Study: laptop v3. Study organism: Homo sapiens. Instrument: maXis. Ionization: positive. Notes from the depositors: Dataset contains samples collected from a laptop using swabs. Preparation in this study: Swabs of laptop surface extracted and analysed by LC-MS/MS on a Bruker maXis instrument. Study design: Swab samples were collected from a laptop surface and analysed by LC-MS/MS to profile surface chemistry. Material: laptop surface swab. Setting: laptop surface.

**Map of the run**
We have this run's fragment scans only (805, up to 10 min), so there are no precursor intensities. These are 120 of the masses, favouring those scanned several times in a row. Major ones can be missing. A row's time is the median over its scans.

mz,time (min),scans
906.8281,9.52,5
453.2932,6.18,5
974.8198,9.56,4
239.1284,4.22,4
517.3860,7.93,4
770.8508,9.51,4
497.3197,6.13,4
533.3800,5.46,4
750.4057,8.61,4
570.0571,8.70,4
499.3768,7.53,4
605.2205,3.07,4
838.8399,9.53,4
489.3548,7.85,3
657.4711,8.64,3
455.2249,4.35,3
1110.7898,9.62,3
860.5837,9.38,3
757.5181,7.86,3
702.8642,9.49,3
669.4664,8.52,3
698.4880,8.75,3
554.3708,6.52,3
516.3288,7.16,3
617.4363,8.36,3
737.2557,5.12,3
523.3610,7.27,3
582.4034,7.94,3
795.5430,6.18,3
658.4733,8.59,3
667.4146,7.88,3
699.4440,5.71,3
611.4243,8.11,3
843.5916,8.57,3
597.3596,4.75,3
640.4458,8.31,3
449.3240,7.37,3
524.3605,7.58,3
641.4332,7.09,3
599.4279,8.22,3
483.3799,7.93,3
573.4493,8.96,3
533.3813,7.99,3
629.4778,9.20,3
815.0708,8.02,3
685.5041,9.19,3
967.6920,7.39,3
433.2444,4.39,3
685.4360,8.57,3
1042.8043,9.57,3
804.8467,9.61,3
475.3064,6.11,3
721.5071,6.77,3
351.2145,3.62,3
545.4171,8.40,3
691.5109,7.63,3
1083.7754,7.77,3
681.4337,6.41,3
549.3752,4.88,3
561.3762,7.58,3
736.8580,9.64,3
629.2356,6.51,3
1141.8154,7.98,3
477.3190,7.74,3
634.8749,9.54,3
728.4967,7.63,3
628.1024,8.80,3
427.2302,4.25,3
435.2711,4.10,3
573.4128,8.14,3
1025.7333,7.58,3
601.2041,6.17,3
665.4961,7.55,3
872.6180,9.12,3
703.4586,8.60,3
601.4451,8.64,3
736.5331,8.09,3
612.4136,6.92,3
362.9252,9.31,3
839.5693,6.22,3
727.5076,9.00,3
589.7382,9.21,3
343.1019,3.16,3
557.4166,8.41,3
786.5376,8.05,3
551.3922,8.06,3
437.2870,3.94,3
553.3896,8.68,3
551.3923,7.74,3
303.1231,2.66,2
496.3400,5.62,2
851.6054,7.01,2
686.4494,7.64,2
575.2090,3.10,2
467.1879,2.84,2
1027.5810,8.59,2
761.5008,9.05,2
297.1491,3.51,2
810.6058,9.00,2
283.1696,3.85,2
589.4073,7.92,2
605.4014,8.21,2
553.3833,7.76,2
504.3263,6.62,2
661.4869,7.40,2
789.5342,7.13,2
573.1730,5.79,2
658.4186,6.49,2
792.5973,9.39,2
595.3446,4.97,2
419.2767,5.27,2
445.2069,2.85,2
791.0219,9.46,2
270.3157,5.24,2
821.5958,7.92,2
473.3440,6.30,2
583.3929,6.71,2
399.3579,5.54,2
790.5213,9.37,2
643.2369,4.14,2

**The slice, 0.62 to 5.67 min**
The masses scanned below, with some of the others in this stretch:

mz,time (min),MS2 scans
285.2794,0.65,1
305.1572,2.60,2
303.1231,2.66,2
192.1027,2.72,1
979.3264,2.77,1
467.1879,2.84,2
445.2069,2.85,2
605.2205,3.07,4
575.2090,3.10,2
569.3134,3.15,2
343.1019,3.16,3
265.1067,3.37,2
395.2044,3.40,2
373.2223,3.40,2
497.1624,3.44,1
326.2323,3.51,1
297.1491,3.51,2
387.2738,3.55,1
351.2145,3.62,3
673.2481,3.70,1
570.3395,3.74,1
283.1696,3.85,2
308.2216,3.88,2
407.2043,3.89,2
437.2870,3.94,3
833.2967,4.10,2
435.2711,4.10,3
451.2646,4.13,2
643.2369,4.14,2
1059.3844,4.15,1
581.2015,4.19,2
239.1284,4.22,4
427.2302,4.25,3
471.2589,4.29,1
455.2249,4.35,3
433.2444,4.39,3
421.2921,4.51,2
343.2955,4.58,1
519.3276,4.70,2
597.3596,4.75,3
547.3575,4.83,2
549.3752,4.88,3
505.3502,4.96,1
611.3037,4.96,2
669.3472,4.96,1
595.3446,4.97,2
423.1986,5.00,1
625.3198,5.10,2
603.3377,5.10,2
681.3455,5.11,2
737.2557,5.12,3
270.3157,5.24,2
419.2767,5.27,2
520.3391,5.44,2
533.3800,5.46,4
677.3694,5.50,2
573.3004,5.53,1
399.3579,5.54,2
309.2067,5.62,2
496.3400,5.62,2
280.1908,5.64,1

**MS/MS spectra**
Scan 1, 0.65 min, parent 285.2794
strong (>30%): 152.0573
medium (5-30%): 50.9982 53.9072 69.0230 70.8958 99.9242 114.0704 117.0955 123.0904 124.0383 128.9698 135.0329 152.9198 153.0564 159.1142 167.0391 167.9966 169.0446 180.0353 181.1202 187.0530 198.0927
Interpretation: Formula: undetermined. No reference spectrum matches.

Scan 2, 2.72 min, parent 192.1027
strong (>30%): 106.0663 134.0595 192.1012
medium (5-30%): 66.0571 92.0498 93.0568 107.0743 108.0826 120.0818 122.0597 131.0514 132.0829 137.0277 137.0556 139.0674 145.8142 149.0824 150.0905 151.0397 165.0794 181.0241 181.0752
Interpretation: Tentative composition C11H14NO2+.

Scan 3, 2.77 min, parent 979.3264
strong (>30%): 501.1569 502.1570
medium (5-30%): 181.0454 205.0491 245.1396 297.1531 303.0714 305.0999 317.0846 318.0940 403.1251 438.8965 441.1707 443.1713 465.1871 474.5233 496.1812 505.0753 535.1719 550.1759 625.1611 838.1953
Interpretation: Composition C40H60NaO26+; not identified further. A better scan would help confirm this.
Peak formulas, by exact mass:
- 403.1251 C17H23O11+
- 303.0714 C12H15O9+
- 297.1531 C12H25O8+
- 245.1396 C12H21O5+
- 205.0491 C11H9O4+

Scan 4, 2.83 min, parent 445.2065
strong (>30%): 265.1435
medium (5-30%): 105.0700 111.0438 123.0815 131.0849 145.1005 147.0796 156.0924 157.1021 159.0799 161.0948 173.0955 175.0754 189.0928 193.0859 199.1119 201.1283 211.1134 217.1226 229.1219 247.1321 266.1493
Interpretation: [M+H]+ of C21H32O10; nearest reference CC(C=CC1(O)C2(C)COC1(C)CC(OC1OC(CO)C(O)C(O)C1O)C2)=CC(=O)O, or a close isomer.
Peak formulas, by exact mass:
- 265.1435 C15H21O4+
- 247.1321 C15H19O3+
- 229.1219 C15H17O2+
- 217.1226 C14H17O2+
- 201.1283 C14H17O+
- 199.1119 C14H15O+
- 193.0859 C11H13O3+
- 175.0754 C11H11O2+
- 173.0955 C12H13O+
- 159.0799 C11H11O+
- 157.1021 C12H13+
- 156.0924 C12H12+•
- 147.0796 C10H11O+
- 145.1005 C11H13+
- 131.0849 C10H11+
- 111.0438 C6H7O2+
- 105.0700 C8H9+

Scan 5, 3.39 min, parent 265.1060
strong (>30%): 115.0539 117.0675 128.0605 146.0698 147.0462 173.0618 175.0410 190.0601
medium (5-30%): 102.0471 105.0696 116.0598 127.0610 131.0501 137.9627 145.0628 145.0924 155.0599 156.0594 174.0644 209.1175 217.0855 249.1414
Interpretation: Composition C14H17O5+; not identified further. A better scan would help confirm this. Some main peaks are unassigned, so the spectrum may be mixed.

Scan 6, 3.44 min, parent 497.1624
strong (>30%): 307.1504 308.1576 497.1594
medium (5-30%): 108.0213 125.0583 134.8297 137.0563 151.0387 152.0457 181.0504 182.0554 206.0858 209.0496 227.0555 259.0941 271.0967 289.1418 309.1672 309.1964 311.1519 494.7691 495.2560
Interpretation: Formula: undetermined. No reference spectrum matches.

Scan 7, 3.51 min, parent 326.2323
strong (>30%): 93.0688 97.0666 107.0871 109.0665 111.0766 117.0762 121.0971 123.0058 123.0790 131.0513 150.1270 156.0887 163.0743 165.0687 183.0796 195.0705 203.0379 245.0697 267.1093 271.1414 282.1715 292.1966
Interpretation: Tentative composition C18H32NO4+. Some main peaks are unassigned, so the spectrum may be mixed.

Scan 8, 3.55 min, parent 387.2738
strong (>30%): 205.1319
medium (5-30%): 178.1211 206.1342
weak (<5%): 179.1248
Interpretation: Composition C20H36N4NaO2+; not identified further.
Peak formulas, by exact mass:
- 205.1319 C10H18N2NaO+

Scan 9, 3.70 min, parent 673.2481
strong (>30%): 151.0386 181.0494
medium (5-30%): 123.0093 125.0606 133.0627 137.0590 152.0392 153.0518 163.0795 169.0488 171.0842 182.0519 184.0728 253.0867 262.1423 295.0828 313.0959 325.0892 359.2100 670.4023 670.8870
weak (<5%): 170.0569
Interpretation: Likely formula C34H40O14 ([M+H]+, ion C34H41O14+).
Peak formulas, by exact mass:
- 295.0828 C14H15O7+
- 253.0867 C16H13O3+
- 181.0494 C9H9O4+
- 169.0488 C8H9O4+
- 151.0386 C8H7O3+
- 137.0590 C8H9O2+
- 125.0606 C7H9O2+

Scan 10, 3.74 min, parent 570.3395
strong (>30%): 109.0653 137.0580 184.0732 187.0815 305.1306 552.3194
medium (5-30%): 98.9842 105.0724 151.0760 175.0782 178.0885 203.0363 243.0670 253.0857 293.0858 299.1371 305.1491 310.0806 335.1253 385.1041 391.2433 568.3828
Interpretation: Small ions: 151.0760 C9H11O2+, 109.0653 C7H9O+. Formula: undetermined. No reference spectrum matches.

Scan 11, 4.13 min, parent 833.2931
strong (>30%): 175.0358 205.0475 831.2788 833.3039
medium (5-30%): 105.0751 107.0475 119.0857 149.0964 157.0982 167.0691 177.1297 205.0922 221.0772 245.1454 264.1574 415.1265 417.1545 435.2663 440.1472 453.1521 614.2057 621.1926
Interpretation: Small ions: 149.0964 C10H13O+, 119.0857 C9H11+. Formula: undetermined. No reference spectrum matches.

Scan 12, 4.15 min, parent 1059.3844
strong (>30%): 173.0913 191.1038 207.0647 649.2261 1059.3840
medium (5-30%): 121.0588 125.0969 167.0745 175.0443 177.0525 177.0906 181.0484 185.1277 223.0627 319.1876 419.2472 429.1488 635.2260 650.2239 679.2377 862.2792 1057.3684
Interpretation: Small ions: 125.0969 C8H13O+. Formula: undetermined. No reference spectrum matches.

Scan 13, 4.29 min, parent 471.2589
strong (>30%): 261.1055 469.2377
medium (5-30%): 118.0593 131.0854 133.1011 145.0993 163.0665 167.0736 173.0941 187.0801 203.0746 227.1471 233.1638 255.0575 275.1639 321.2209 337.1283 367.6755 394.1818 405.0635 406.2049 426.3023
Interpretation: Small ions: 133.1011 C10H13+, 131.0854 C10H11+. Formula: undetermined. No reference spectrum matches.

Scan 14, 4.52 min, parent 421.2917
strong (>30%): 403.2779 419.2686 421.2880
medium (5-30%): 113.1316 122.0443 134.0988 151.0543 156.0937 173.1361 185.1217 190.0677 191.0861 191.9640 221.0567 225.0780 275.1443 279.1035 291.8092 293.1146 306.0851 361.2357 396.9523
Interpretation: Small ions: 113.1316 C8H17+. Formula: undetermined. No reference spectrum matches.

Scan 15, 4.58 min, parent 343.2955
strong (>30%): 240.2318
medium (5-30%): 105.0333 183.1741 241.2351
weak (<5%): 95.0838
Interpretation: Composition C19H39N2O3+; not identified further. Likely class: Carboxylic acids and derivatives.
Peak formulas, by exact mass:
- 240.2318 C15H30NO+
- 183.1741 C12H23O+
- 105.0333 C7H5O+

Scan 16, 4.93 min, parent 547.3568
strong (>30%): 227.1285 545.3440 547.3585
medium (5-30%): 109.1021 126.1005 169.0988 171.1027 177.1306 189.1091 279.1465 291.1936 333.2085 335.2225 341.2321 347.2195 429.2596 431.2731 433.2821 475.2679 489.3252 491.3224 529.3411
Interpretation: Small ions: 109.1021 C8H13+. Formula: undetermined. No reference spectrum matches.

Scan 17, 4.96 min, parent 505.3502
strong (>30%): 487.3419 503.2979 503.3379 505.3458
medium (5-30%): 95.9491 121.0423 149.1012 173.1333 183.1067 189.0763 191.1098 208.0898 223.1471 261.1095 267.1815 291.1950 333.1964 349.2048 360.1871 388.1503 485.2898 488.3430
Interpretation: Small ions: 173.1333 C13H17+. Formula: undetermined. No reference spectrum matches.

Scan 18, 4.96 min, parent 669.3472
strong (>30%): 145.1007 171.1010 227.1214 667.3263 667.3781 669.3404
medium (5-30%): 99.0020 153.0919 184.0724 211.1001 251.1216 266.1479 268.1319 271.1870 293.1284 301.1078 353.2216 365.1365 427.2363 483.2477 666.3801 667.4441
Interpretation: Small ions: 153.0919 C9H13O2+, 145.1007 C11H13+. Formula: undetermined. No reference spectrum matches.

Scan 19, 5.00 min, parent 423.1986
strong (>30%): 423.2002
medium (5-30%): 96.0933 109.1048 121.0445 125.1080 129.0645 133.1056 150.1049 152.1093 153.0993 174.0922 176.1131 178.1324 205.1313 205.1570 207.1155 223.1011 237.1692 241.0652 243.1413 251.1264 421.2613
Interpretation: Tentative composition C20H32NaO8+. Another ion of the same compound would help confirm this.

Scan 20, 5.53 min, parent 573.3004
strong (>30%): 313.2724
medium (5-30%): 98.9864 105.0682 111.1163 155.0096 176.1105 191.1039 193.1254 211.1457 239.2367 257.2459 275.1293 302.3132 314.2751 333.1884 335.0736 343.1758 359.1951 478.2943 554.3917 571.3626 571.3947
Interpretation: Tentatively the lipid LPI 16:0 (C25H49O12P, [M+H]+). A better scan would help confirm this.
Peak formulas, by exact mass:
- 335.0736 C9H20O11P+
- 333.1884 C16H29O7+
- 313.2724 C19H37O3+
- 275.1293 C16H19O4+
- 257.2459 C16H33O2+
- 239.2367 C16H31O+
- 211.1457 C9H24O3P+
- 155.0096 C3H8O5P+
- 111.1163 C8H15+

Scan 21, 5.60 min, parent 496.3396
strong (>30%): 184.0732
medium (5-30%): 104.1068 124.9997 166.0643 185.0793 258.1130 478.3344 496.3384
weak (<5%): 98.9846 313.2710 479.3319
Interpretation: lysophosphatidylcholine; LPC 16:0; C24H50NO7P; [M+H]+.
Peak formulas, by exact mass:
- 496.3384 precursor
- 184.0732 C5H15NO4P+
- 166.0643 C12H8N+
- 124.9997 C2H6O4P+
- 104.1068 C5H14NO+
- 98.9846 H4O4P+

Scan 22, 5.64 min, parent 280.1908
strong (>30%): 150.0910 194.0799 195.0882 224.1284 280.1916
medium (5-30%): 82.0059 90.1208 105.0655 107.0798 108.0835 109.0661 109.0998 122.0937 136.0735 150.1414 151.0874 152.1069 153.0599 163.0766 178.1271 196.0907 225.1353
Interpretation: Likely formula C16H25NO3 ([M+H]+, ion C16H26NO3+).
Peak formulas, by exact mass:
- 280.1916 precursor
- 225.1353 C12H19NO3+•
- 224.1284 C12H18NO3+
- 195.0882 C10H13NO3+•
- 194.0799 C10H12NO3+
- 152.1069 C9H14NO+
- 150.0910 C9H12NO+

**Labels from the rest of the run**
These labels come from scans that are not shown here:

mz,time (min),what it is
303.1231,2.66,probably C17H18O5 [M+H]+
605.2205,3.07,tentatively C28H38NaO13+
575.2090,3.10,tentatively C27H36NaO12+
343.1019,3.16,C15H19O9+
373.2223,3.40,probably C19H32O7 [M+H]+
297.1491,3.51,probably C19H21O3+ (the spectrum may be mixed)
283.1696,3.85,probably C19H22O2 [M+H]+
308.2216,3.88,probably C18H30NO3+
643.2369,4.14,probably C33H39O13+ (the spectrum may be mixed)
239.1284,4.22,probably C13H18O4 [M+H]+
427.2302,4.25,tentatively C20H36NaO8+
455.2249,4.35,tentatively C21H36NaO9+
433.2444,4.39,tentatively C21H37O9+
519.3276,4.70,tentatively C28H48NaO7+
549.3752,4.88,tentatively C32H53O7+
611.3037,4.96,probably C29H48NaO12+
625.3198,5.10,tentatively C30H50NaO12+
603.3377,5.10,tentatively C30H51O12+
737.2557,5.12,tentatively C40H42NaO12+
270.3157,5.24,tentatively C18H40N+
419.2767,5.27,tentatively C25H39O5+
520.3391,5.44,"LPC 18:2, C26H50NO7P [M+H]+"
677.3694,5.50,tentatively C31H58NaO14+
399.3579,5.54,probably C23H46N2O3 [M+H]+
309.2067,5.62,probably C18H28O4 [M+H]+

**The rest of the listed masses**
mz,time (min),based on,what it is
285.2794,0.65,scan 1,not assigned
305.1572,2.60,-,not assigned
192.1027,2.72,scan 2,tentatively C11H14NO2+
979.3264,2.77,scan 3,probably C40H60NaO26+
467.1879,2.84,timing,probably [M+Na]+ of the molecule that gives 445.2069 (C21H32O10)
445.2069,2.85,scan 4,"tentatively CC(C=CC1(O)C2(C)COC1(C)CC(OC1OC(CO)C(O)C(O)C1O)C2)=CC(=O)O or an isomer, C21H32O10 [M+H]+"
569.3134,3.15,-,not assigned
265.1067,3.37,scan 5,probably C14H17O5+ (the spectrum may be mixed)
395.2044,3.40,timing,probably [M+Na]+ of the molecule that gives 373.2223 (C19H32O7)
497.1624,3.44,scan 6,not assigned
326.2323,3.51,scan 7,tentatively C18H32NO4+ (the spectrum may be mixed)
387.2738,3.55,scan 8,C20H36N4NaO2+
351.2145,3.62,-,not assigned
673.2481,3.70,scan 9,probably C34H40O14 [M+H]+
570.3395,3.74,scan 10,not assigned
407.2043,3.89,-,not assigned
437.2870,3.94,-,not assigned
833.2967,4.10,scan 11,not assigned
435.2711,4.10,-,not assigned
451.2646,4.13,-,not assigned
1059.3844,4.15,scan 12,not assigned
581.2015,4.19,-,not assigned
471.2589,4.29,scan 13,not assigned
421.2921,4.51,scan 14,not assigned
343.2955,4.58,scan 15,C19H39N2O3+
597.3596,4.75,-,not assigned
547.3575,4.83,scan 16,not assigned
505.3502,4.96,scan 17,not assigned
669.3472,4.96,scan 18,not assigned
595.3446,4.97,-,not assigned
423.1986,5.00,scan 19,tentatively C20H32NaO8+
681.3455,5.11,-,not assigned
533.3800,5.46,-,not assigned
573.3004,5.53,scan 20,"tentatively LPI 16:0, C25H49O12P [M+H]+"
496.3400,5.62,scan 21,"LPC 16:0, C24H50NO7P [M+H]+"
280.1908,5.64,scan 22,probably C16H25NO3 [M+H]+

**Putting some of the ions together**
- At 2.85 min, 2 masses probably come from one molecule, tentatively CC(C=CC1(O)C2(C)COC1(C)CC(OC1OC(CO)C(O)C(O)C1O)C2)=CC(=O)O or an isomer (C21H32O10): 445.2069 [M+H]+ and 467.1879 [M+Na]+.
- At 3.40 min, 2 masses probably come from one molecule, C19H32O7: 373.2223 [M+H]+ and 395.2044 [M+Na]+.